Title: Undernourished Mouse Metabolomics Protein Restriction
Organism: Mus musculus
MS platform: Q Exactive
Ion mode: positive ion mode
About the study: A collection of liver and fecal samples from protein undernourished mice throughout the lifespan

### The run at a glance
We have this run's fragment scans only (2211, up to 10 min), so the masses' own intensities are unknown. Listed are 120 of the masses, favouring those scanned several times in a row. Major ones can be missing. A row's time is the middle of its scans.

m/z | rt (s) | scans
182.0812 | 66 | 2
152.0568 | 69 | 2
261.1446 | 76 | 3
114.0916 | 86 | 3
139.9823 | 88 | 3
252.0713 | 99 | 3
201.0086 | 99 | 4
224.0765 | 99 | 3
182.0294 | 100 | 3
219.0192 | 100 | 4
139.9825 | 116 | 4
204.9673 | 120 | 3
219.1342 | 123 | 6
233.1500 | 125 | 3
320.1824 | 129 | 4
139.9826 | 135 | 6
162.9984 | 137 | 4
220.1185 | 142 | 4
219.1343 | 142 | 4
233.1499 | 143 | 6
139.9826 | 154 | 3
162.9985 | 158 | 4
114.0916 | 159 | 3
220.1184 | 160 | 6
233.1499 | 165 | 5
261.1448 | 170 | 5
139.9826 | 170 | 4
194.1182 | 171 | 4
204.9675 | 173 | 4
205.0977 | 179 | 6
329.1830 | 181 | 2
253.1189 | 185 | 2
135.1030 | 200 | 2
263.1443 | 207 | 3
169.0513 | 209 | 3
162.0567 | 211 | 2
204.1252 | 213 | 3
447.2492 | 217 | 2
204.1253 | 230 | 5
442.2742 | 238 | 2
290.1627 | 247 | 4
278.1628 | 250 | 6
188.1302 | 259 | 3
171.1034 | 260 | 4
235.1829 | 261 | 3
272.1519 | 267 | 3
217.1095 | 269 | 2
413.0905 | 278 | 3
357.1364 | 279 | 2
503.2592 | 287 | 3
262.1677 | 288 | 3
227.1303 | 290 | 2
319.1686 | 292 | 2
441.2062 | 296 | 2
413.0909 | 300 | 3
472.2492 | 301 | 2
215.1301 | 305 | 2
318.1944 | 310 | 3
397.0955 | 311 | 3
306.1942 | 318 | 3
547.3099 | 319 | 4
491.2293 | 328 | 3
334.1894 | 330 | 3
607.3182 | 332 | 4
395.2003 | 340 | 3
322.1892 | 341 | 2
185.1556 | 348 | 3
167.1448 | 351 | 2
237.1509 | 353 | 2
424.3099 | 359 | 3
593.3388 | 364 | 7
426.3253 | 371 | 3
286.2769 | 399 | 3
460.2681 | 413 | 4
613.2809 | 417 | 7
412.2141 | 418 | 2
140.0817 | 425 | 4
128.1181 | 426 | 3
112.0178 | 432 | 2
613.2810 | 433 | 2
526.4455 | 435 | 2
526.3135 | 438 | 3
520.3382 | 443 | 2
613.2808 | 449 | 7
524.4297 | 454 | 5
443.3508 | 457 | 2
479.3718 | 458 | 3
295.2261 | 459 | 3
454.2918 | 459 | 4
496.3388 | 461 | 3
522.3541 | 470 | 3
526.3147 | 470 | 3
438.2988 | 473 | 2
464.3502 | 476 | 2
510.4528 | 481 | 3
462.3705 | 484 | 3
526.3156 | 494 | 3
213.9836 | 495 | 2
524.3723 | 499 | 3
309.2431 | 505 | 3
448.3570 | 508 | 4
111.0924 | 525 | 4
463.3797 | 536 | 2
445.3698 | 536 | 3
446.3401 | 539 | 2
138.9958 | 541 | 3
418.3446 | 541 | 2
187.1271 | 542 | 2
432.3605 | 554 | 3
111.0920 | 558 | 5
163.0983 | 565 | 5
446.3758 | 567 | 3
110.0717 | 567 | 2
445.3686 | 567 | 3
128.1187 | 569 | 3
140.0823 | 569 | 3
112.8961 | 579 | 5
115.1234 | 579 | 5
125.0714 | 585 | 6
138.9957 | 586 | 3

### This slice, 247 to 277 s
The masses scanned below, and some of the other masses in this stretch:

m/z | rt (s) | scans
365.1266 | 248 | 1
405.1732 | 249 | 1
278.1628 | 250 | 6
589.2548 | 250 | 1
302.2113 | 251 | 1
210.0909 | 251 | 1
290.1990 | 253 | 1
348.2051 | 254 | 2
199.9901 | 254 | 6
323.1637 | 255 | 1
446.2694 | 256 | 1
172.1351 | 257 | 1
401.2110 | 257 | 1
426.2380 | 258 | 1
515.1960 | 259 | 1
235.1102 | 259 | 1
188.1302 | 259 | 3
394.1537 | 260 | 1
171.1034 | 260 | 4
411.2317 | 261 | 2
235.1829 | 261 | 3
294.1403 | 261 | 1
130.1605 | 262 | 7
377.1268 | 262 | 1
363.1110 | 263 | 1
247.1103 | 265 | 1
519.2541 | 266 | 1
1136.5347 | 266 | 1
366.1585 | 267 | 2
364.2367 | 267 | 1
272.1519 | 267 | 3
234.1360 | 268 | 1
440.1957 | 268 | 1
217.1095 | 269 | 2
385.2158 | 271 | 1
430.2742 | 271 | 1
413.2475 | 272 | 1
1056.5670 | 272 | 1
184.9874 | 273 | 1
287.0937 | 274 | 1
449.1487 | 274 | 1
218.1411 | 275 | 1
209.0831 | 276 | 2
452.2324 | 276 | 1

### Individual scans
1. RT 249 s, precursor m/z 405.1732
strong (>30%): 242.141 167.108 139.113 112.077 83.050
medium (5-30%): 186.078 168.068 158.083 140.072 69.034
No confident match or formula.

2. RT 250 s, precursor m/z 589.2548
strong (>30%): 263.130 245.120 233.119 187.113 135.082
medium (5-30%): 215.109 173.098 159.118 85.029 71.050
Ion formula C27H41O14+; adduct and structure open. (p = 1.00). Class: Prenol lipids.
Peak formulas, by exact mass: m/z 71.050 C4H7O+ | m/z 85.029 C4H5O2+ | m/z 135.082 C9H11O+ | m/z 159.118 C12H15+ | m/z 173.098 C12H13O+ | m/z 187.113 C13H15O+ | m/z 215.109 C14H15O2+ | m/z 233.119 C14H17O3+ | m/z 245.120 C15H17O3+ | m/z 263.130 C15H19O4+

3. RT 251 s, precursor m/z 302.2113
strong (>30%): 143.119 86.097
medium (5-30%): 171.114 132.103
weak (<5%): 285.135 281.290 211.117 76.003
Best ion formula, uncertain: C14H28N3O4+. A better scan would help confirm this. (p = 0.69).
Ranked candidates for C14H27N3O4 [M+H]+: CC(C)CC(N)C(=O)NCC(=O)NC(CC(C)C)C(=O)O: 0.05 | Gly-Leu-Leu, CC(C)CC(NC(=O)C(CC(C)C)NC(=O)CN)C(=O)O: 0.04 | Gly-Leu-Ile, CCC(C)C(NC(=O)C(CC(C)C)NC(=O)CN)C(=O)O: 0.04 | none of these: 0.87
Peak formulas, by exact mass: m/z 86.097 C5H12N+ | m/z 132.103 C6H14NO2+ | m/z 143.119 C7H15N2O+ | m/z 171.114 C8H15N2O2+

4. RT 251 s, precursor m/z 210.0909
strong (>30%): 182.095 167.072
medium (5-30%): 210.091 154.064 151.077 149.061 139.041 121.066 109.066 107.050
Best formula C14H11NO as [M+H]+; not identified further.
Peak formulas, by exact mass: m/z 107.050 C7H7O+ | m/z 121.066 C8H9O+ loss of C6H3N | m/z 154.064 C11H8N+ loss of C3H4O | m/z 182.095 C13H12N+ loss of CO | m/z 210.091 C14H12NO+ precursor

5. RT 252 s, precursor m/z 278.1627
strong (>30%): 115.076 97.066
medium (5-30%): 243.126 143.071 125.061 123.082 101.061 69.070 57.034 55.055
C12H24NO6+; most likely C12H20O6 as [M+NH4]+. No structure assigned. A better scan would help confirm this. (p = 0.84).
Peak formulas, by exact mass: m/z 55.055 C4H7+ | m/z 57.034 C3H5O+ | m/z 69.070 C5H9+ | m/z 97.066 C6H9O+ | m/z 101.061 C5H9O2+ | m/z 115.076 C6H11O2+ | m/z 123.082 C8H11O+ | m/z 125.061 C7H9O2+ | m/z 143.071 C7H11O3+ | m/z 243.126 C12H19O5+ loss of H2O + NH3

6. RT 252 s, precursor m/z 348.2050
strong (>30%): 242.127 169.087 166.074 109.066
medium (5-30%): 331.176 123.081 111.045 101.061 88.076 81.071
Ion formula C16H30NO7+; adduct and structure open. A better scan would help confirm this. (p = 0.91).
Peak formulas, by exact mass: m/z 81.071 C6H9+ | m/z 101.061 C5H9O2+ | m/z 109.066 C7H9O+ | m/z 111.045 C6H7O2+ | m/z 123.081 C8H11O+ | m/z 169.087 C9H13O3+ | m/z 242.127 C8H20NO7+ | m/z 331.176 C16H27O7+ loss of NH3

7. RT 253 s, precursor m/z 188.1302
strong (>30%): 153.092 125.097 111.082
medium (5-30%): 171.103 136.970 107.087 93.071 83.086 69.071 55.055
Best ion formula, uncertain: C9H18NO3+. A better scan would help confirm this. (p = 0.71).
Peak formulas, by exact mass: m/z 55.055 C4H7+ | m/z 69.071 C5H9+ | m/z 83.086 C6H11+ | m/z 93.071 C7H9+ | m/z 107.087 C8H11+ | m/z 111.082 C7H11O+ loss of C2H7NO2 | m/z 125.097 C8H13O+ loss of CH5NO2 | m/z 153.092 C9H13O2+ loss of H2O + NH3 | m/z 171.103 C9H15O3+ loss of NH3

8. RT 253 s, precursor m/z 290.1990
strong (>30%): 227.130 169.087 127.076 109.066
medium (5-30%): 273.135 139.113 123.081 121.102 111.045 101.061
Best ion formula, uncertain: C14H28NO5+. (p = 0.55).
Peak formulas, by exact mass: m/z 101.061 C5H9O2+ | m/z 109.066 C7H9O+ | m/z 111.045 C6H7O2+ | m/z 121.102 C9H13+ | m/z 123.081 C8H11O+ | m/z 127.076 C7H11O2+ | m/z 139.113 C9H15O+ | m/z 227.130 C12H19O4+

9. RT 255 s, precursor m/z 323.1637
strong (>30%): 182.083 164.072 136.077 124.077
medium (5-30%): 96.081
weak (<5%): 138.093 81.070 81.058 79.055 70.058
Best ion formula, uncertain: C16H23N2O5+. A better scan would help confirm this. (p = 0.79).
Peak formulas, by exact mass: m/z 96.081 C6H10N+ | m/z 124.077 C7H10NO+ | m/z 136.077 C8H10NO+ | m/z 164.072 C9H10NO2+ | m/z 182.083 C9H12NO3+

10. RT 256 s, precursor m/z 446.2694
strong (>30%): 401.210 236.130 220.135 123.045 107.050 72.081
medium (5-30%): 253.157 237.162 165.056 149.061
Best ion formula, uncertain: C24H36N3O5+. A better scan would help confirm this. (p = 0.75).
Peak formulas, by exact mass: m/z 72.081 C4H10N+ | m/z 107.050 C7H7O+ | m/z 123.045 C7H7O2+ | m/z 149.061 C9H9O2+ | m/z 165.056 C9H9O3+ | m/z 220.135 C13H18NO2+ | m/z 236.130 C13H18NO3+ | m/z 401.210 C22H29N2O5+ loss of C2H7N

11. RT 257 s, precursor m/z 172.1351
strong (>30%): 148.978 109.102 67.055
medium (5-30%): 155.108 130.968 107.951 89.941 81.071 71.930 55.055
C9H18NO2+; most likely C9H14O2 as [M+NH4]+. No structure assigned. A better scan would help confirm this. (p = 0.75).
Peak formulas, by exact mass: m/z 55.055 C4H7+ | m/z 67.055 C5H7+ | m/z 81.071 C6H9+ loss of C3H9NO2 | m/z 109.102 C8H13+ loss of CH5NO2 | m/z 155.108 C9H15O2+ loss of NH3

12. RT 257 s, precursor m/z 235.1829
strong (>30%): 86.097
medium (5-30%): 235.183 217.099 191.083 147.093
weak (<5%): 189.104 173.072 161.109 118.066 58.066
C14H23N2O+; most likely C14H22N2O as [M+H]+. No structure assigned. A better scan would help confirm this. (p = 0.86).
Peak formulas, by exact mass: m/z 86.097 C5H12N+ | m/z 147.093 C9H11N2+ loss of C5H12O | m/z 235.183 C14H23N2O+ precursor

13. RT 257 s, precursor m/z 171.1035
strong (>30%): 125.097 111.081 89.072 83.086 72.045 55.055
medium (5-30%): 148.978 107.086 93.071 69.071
C9H15O3+; most likely C9H14O3 as [M+H]+. No structure assigned. A better scan would help confirm this. (p = 0.73).
Peak formulas, by exact mass: m/z 55.055 C4H7+ | m/z 69.071 C5H9+ | m/z 83.086 C6H11+ loss of C3H4O3 | m/z 93.071 C7H9+ loss of C2H6O3 | m/z 107.086 C8H11+ loss of CH2O2 + H2O | m/z 111.081 C7H11O+ loss of C2H4O2 | m/z 125.097 C8H13O+ loss of CH2O2

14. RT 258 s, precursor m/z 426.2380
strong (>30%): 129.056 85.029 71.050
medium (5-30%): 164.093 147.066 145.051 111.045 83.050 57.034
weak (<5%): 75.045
C18H36NO10+; most likely C18H32O10 as [M+NH4]+. No structure assigned. (p = 0.99). Class: Fatty Acyls.
Ranked candidates for C18H32O10 [M+NH4]+: CCC=CCCOC1OC(COC2OC(C)C(O)C(O)C2O)C(O)C(O)C1O: 0.17 | none of these: 0.83
Peak formulas, by exact mass: m/z 57.034 C3H5O+ | m/z 71.050 C4H7O+ | m/z 75.045 C3H7O2+ | m/z 83.050 C5H7O+ | m/z 85.029 C4H5O2+ | m/z 111.045 C6H7O2+ | m/z 129.056 C6H9O3+ | m/z 145.051 C6H9O4+ | m/z 147.066 C6H11O4+ | m/z 164.093 C6H14NO4+

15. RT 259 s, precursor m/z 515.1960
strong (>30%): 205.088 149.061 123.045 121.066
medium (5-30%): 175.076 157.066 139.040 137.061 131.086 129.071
Best ion formula, uncertain: C27H31O10+. (p = 0.82).
Peak formulas, by exact mass: m/z 121.066 C8H9O+ | m/z 123.045 C7H7O2+ | m/z 129.071 C10H9+ | m/z 131.086 C10H11+ | m/z 137.061 C8H9O2+ | m/z 139.040 C7H7O3+ | m/z 149.061 C9H9O2+ | m/z 157.066 C11H9O+ | m/z 175.076 C11H11O2+ | m/z 205.088 C12H13O3+

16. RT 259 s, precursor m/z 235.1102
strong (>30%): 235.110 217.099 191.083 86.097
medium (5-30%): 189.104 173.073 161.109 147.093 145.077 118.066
Tentatively 4-(2-hydroxyethyl)-6,7-dimethyl-1H-quinoxaline-2,3-dione, Cc1cc2[nH]c(=O)c(=O)n(CCO)c2cc1C (C12H14N2O3, [M+H]+). A better scan would help confirm this. (p = 0.53).
Ranked candidates for C12H14N2O3 [M+H]+: 4-(2-hydroxyethyl)-6,7-dimethyl-1H-quinoxaline-2,3-dione, Cc1cc2[nH]c(=O)c(=O)n(CCO)c2cc1C: 0.53 | none of these: 0.47
Peak formulas, by exact mass: m/z 118.066 C8H8N+ | m/z 145.077 C9H9N2+ loss of C3H6O3 | m/z 147.093 C9H11N2+ loss of C3H4O3 | m/z 161.109 C10H13N2+ loss of C2H2O3 | m/z 173.073 C10H9N2O+ loss of C2H6O2 | m/z 189.104 C11H13N2O+ loss of CH2O2 | m/z 191.083 C10H11N2O2+ loss of C2H4O | m/z 217.099 C12H13N2O2+ loss of H2O | m/z 235.110 C12H15N2O3+ precursor

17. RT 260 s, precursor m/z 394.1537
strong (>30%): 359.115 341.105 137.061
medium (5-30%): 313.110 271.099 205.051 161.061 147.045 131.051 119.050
C19H24NO8+; most likely C19H20O8 as [M+NH4]+. No structure assigned. A better scan would help confirm this. (p = 0.81).
Peak formulas, by exact mass: m/z 119.050 C8H7O+ | m/z 131.051 C9H7O+ | m/z 137.061 C8H9O2+ | m/z 147.045 C9H7O2+ | m/z 161.061 C10H9O2+ | m/z 205.051 C11H9O4+ | m/z 271.099 C16H15O4+ | m/z 313.110 C18H17O5+ | m/z 341.105 C19H17O6+ loss of 2 H2O + NH3 | m/z 359.115 C19H19O7+ loss of H2O + NH3

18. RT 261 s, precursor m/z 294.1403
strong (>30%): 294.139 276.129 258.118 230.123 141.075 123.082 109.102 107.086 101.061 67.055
C12H24NO5S+; most likely C12H23NO5S as [M+H]+. No structure assigned. A better scan would help confirm this. (p = 0.80).
Peak formulas, by exact mass: m/z 67.055 C5H7+ | m/z 101.061 C5H9O2+ | m/z 107.086 C8H11+ | m/z 109.102 C8H13+ | m/z 123.082 C8H11O+ | m/z 141.075 C8H13S+ | m/z 230.123 C11H20NO2S+ loss of CH2O2 + H2O | m/z 258.118 C12H20NO3S+ loss of 2 H2O | m/z 276.129 C12H22NO4S+ loss of H2O | m/z 294.139 C12H24NO5S+ precursor

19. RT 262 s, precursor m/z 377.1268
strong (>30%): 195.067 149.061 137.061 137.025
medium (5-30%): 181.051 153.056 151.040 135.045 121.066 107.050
C19H21O8+; most likely C19H20O8 as [M+H]+. No structure assigned. A better scan would help confirm this. (p = 0.76).
Peak formulas, by exact mass: m/z 107.050 C7H7O+ | m/z 121.066 C8H9O+ | m/z 135.045 C8H7O2+ | m/z 137.025 C7H5O3+ | m/z 137.061 C8H9O2+ | m/z 149.061 C9H9O2+ | m/z 151.040 C8H7O3+ | m/z 153.056 C8H9O3+ | m/z 181.051 C9H9O4+ | m/z 195.067 C10H11O4+

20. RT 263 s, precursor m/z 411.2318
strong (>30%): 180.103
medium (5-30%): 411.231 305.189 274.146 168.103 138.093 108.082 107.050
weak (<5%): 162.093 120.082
C24H31N2O4+; most likely C24H30N2O4 as [M+H]+. No structure assigned. A better scan would help confirm this. (p = 0.81).
Peak formulas, by exact mass: m/z 107.050 C7H7O+ | m/z 108.082 C7H10N+ | m/z 138.093 C8H12NO+ | m/z 168.103 C9H14NO2+ | m/z 180.103 C10H14NO2+ | m/z 274.146 C16H20NO3+ | m/z 411.231 C24H31N2O4+ precursor

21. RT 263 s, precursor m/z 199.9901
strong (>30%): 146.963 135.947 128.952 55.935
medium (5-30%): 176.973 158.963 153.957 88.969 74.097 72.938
Reads as inorganic or metal-containing ion. (p = 0.80)

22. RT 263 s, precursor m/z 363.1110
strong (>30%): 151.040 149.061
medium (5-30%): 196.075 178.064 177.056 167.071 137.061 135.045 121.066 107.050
C18H19O8+; most likely C18H18O8 as [M+H]+. No structure assigned. (p = 0.88).
Ranked candidates for C18H18O8 [M+H]+: COc1cc(C(=O)C(CO)Oc2ccc(C(=O)O)cc2OC)ccc1O (in silico): 0.18 | none of these: 0.82
Peak formulas, by exact mass: m/z 107.050 C7H7O+ | m/z 121.066 C8H9O+ | m/z 135.045 C8H7O2+ | m/z 137.061 C8H9O2+ | m/z 149.061 C9H9O2+ | m/z 151.040 C8H7O3+ | m/z 167.071 C9H11O3+ | m/z 177.056 C10H9O3+

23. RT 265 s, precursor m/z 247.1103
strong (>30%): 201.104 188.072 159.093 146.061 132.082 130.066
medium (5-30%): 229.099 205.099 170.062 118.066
Likely N-Acetyltryptophan, CC(=O)NC(Cc1c[nH]c2ccccc12)C(=O)O (C13H14N2O3, [M+H]+). (p = 0.88). Class: Carboxylic acids and derivatives.
Ranked candidates for C13H14N2O3 [M+H]+: N-Acetyltryptophan, CC(=O)NC(Cc1c[nH]c2ccccc12)C(=O)O: 0.88 | none of these: 0.12
Peak formulas, by exact mass: m/z 118.066 C8H8N+ (*c1c[nH]c2ccccc12) | m/z 130.066 C9H8N+ indolylmethyl (quinolinium) | m/z 132.082 C9H10N+ (*Cc1c[nH]c2ccccc12) | m/z 146.061 C9H8NO+ | m/z 159.093 C10H11N2+ tryptophan immonium | m/z 170.062 C11H8NO+ loss of C2H7NO2 | m/z 188.072 C11H10NO2+ (*C(Cc1c[nH]c2ccccc12)C(=O)O) | m/z 201.104 C12H13N2O+ loss of CH2O2 | m/z 205.099 C11H13N2O2+ loss of C2H2O | m/z 229.099 C13H13N2O2+ loss of H2O

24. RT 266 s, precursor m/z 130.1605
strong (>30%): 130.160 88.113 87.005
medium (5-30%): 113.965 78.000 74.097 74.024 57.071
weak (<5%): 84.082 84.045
Ion formula C8H20N+; adduct and structure open. A better scan would help confirm this.

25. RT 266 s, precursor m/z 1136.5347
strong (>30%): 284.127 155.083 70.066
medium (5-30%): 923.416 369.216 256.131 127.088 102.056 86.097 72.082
Fragments with one fitting formula: 102.056 C4H8NO2+, 86.097 C5H12N+, 72.082 C4H10N+, 70.066 C4H8N+. Often a marker: 86.097 (leucine or isoleucine immonium), 70.066 (proline immonium); isomers are possible.

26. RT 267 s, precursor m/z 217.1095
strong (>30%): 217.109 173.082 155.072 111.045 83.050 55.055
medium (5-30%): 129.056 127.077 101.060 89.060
Tentatively Lactone G (AA-DEG), O=C1CCCCC(=O)OCCOCCO1 (C10H16O5, [M+H]+). (p = 0.63).
Ranked candidates: Lactone G (AA-DEG), O=C1CCCCC(=O)OCCOCCO1 as [M+H]+: 0.63 | bis(2-hydroxyethyl) hexanedioate, O=C(CCCCC(=O)OCCO)OCCO as [M+H-H2O]+: 0.07 | 6-[2-(2-hydroxyethoxy)ethoxy]-6-oxohexanoic acid, O=C(O)CCCCC(=O)OCCOCCO as [M+H-H2O]+: 0.06 | none of these: 0.24
Peak formulas, by exact mass: m/z 55.055 C4H7+ | m/z 83.050 C5H7O+ | m/z 89.060 C4H9O2+ | m/z 101.060 C5H9O2+ | m/z 111.045 C6H7O2+ | m/z 127.077 C7H11O2+ loss of C3H6O3 | m/z 129.056 C6H9O3+ loss of C4H8O2 | m/z 155.072 C8H11O3+ loss of C2H6O2 | m/z 173.082 C8H13O4+ loss of C2H4O | m/z 217.109 C10H17O5+ precursor

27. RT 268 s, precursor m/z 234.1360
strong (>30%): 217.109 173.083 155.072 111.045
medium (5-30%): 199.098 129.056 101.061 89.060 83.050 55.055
Elutes with scan 26, and the two masses fit one molecule, C10H16O5, as [M+H]+ there and [M+NH4]+ here. Likely Lactone G (AA-DEG), O=C1CCCCC(=O)OCCOCCO1 (C10H16O5, [M+NH4]+). A better scan would help confirm this. (p = 0.71).
Ranked candidates for C10H16O5 [M+NH4]+: Lactone G (AA-DEG), O=C1CCCCC(=O)OCCOCCO1: 0.71 | none of these: 0.29
Peak formulas, by exact mass: m/z 55.055 C4H7+ | m/z 83.050 C5H7O+ | m/z 89.060 C4H9O2+ | m/z 101.061 C5H9O2+ | m/z 111.045 C6H7O2+ | m/z 129.056 C6H9O3+ | m/z 155.072 C8H11O3+ | m/z 173.083 C8H13O4+ loss of C2H7NO | m/z 199.098 C10H15O4+ loss of H2O + NH3 | m/z 217.109 C10H17O5+ loss of NH3

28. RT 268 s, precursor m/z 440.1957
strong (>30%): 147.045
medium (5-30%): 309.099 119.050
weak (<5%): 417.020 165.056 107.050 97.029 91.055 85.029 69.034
Ranked ion formulas (unconfirmed): C18H34NO9S+ 0.16.

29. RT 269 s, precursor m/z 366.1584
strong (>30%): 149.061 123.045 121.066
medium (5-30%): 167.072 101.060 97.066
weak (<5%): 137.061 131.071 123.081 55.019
C18H24NO7+; most likely C18H20O7 as [M+NH4]+. No structure assigned. A better scan would help confirm this. (p = 0.86).
Peak formulas, by exact mass: m/z 55.019 C3H3O+ | m/z 97.066 C6H9O+ | m/z 101.060 C5H9O2+ | m/z 121.066 C8H9O+ | m/z 123.045 C7H7O2+ | m/z 149.061 C9H9O2+ | m/z 167.072 C9H11O3+

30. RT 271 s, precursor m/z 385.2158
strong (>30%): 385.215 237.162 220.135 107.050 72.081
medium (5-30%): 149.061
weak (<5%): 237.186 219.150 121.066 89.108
Ion formula C22H29N2O4+; adduct and structure open. (p = 0.92).
Peak formulas, by exact mass: m/z 72.081 C4H10N+ | m/z 107.050 C7H7O+ | m/z 149.061 C9H9O2+ | m/z 219.150 C13H19N2O+ | m/z 220.135 C13H18NO2+ | m/z 385.215 C22H29N2O4+ precursor

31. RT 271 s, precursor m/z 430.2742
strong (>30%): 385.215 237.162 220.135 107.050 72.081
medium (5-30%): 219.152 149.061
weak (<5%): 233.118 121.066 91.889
Losses from the precursor: C2H7N to 385.215. Ranked ion formulas (unconfirmed): C29H36NO2+ 0.72. If right, neutral C29H35NO2, [M+H]+. Assuming C29H36NO2+: fragment formulas: 385.215 C27H29O2+, 237.162 C18H21+, 220.135 C13H18NO2+, 149.061 C9H9O2+, 121.066 C8H9O+, 107.050 C7H7O+, 72.081 C4H10N+.

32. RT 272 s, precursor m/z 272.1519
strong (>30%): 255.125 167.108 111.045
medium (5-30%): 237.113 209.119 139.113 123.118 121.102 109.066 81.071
Best ion formula, uncertain: C13H22NO5+. A better scan would help confirm this. (p = 0.78).
Peak formulas, by exact mass: m/z 81.071 C6H9+ | m/z 109.066 C7H9O+ | m/z 111.045 C6H7O2+ | m/z 121.102 C9H13+ | m/z 123.118 C9H15+ | m/z 139.113 C9H15O+ | m/z 167.108 C10H15O2+ | m/z 209.119 C12H17O3+ loss of CH5NO2 | m/z 237.113 C13H17O4+ loss of H2O + NH3 | m/z 255.125 C13H19O5+ loss of NH3

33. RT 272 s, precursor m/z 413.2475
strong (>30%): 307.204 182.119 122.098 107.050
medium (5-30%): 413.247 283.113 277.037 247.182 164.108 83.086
Best ion formula, uncertain: C24H33N2O4+. A better scan would help confirm this. (p = 0.76).
Peak formulas, by exact mass: m/z 83.086 C6H11+ | m/z 107.050 C7H7O+ | m/z 122.098 C8H12N+ | m/z 164.108 C10H14NO+ | m/z 182.119 C10H16NO2+ | m/z 247.182 C15H23N2O+ | m/z 413.247 C24H33N2O4+ precursor

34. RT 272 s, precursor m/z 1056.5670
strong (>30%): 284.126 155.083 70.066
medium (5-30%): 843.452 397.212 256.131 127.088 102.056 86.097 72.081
Best ion formula, uncertain: C46H78N11O17+. (p = 0.60).
Peak formulas, by exact mass: m/z 70.066 C4H8N+ | m/z 72.081 C4H10N+ | m/z 86.097 C5H12N+ | m/z 102.056 C4H8NO2+ | m/z 127.088 C6H11N2O+ | m/z 155.083 C7H11N2O2+

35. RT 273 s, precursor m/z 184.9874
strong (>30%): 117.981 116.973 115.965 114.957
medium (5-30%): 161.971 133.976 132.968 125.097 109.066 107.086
Reads as inorganic or metal-containing ion. (p = 0.80)

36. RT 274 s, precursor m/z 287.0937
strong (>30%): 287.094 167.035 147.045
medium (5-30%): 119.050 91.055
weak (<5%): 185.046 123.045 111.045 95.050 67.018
Putatively Sakuranetin (C16H14O5, [M+H]+): c1(O)ccc(C2CC(=O)c3c(O)cc(OC)cc3O2)cc1 Stereochemistry is not determined.
Peak formulas, by exact mass: m/z 67.018 C4H3O+ | m/z 91.055 C7H7+ benzyl/tropylium | m/z 95.050 C6H7O+ (*c1ccc(O)cc1) | m/z 111.045 C6H7O2+ | m/z 119.050 C8H7O+ | m/z 123.045 C7H7O2+ | m/z 147.045 C9H7O2+ | m/z 167.035 C8H7O4+ | m/z 287.094 C16H15O5+ precursor

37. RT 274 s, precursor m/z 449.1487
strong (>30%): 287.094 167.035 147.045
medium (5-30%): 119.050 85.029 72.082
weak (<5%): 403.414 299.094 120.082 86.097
C22H25O10+; most likely C22H24O10 as [M+H]+. No structure assigned. (p = 0.88). Class: Flavonoids. A better scan would help confirm this.
Peak formulas, by exact mass: m/z 85.029 C4H5O2+ | m/z 119.050 C8H7O+ | m/z 147.045 C9H7O2+ | m/z 167.035 C8H7O4+ | m/z 287.094 C16H15O5+

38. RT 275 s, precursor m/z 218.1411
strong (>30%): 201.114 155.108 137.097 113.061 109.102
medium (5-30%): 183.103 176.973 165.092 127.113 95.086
C10H20NO4+; most likely C10H16O4 as [M+NH4]+. No structure assigned. A better scan would help confirm this. (p = 0.71).
Peak formulas, by exact mass: m/z 95.086 C7H11+ | m/z 109.102 C8H13+ | m/z 113.061 C6H9O2+ | m/z 127.113 C8H15O+ loss of C2H5NO3 | m/z 137.097 C9H13O+ | m/z 155.108 C9H15O2+ loss of CH5NO2 | m/z 165.092 C10H13O2+ loss of 2 H2O + NH3 | m/z 183.103 C10H15O3+ loss of H2O + NH3 | m/z 201.114 C10H17O4+ loss of NH3

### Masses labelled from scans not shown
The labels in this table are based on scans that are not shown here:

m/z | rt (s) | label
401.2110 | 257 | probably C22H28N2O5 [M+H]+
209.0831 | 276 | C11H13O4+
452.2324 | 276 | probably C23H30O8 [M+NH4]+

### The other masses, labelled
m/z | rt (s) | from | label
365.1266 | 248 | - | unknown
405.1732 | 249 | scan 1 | unknown
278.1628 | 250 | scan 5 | probably C12H20O6 [M+NH4]+
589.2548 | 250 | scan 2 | C27H41O14+
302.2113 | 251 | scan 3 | tentatively C14H28N3O4+
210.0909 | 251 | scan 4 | probably C14H11NO [M+H]+
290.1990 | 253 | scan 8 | tentatively C14H28NO5+
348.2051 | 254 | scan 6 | probably C16H30NO7+
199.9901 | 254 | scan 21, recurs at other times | probably an inorganic or metal-containing ion (perhaps background, or a peak's tail)
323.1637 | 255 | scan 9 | tentatively C16H23N2O5+
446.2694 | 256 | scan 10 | tentatively C24H36N3O5+
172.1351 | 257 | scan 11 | probably C9H14O2 [M+NH4]+
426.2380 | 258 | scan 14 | probably C18H32O10 [M+NH4]+
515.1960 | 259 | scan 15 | tentatively C27H31O10+
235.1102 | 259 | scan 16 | tentatively 4-(2-hydroxyethyl)-6,7-dimethyl-1H-quinoxaline-2,3-dione, C12H14N2O3 [M+H]+
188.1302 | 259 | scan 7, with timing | probably [M+NH4]+ of the molecule that gives 171.1034 (C9H14O3)
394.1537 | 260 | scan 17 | probably C19H20O8 [M+NH4]+
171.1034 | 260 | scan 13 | probably C9H14O3 [M+H]+
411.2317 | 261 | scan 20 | probably C24H30N2O4 [M+H]+
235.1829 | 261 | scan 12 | probably C14H22N2O [M+H]+
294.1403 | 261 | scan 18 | probably C12H23NO5S [M+H]+
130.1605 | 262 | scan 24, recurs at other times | probably C8H20N+ (perhaps background, or a peak's tail)
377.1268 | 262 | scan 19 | probably C19H20O8 [M+H]+
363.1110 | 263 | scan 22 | probably C18H18O8 [M+H]+
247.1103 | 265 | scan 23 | likely N-Acetyltryptophan, C13H14N2O3 [M+H]+
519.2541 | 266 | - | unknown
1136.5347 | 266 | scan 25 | unknown
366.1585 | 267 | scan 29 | probably C18H20O7 [M+NH4]+
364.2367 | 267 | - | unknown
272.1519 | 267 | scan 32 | tentatively C13H22NO5+
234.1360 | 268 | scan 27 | likely Lactone G (AA-DEG), C10H16O5 [M+NH4]+, usually a lab contaminant
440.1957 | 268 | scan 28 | unknown
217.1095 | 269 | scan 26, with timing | probably [M+H]+ of the molecule that gives 234.1360 (likely Lactone G (AA-DEG)), usually a lab contaminant
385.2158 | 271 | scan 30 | C22H29N2O4+
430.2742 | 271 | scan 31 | unknown
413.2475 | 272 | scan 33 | tentatively C24H33N2O4+
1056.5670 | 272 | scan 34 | tentatively C46H78N11O17+
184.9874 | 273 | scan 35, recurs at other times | probably an inorganic or metal-containing ion (perhaps background, or a peak's tail)
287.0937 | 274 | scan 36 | putatively Sakuranetin, C16H14O5 [M+H]+
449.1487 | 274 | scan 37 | probably C22H24O10 [M+H]+
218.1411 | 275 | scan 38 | probably C10H16O4 [M+NH4]+

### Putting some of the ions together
- At 260 s, 2 masses probably come from one molecule, C9H14O3: 171.1034 [M+H]+ and 188.1302 [M+NH4]+.
- At 268 s, 2 masses probably come from one molecule, likely Lactone G (AA-DEG) (C10H16O5), usually a lab contaminant: 234.1360 [M+NH4]+ and 217.1095 [M+H]+.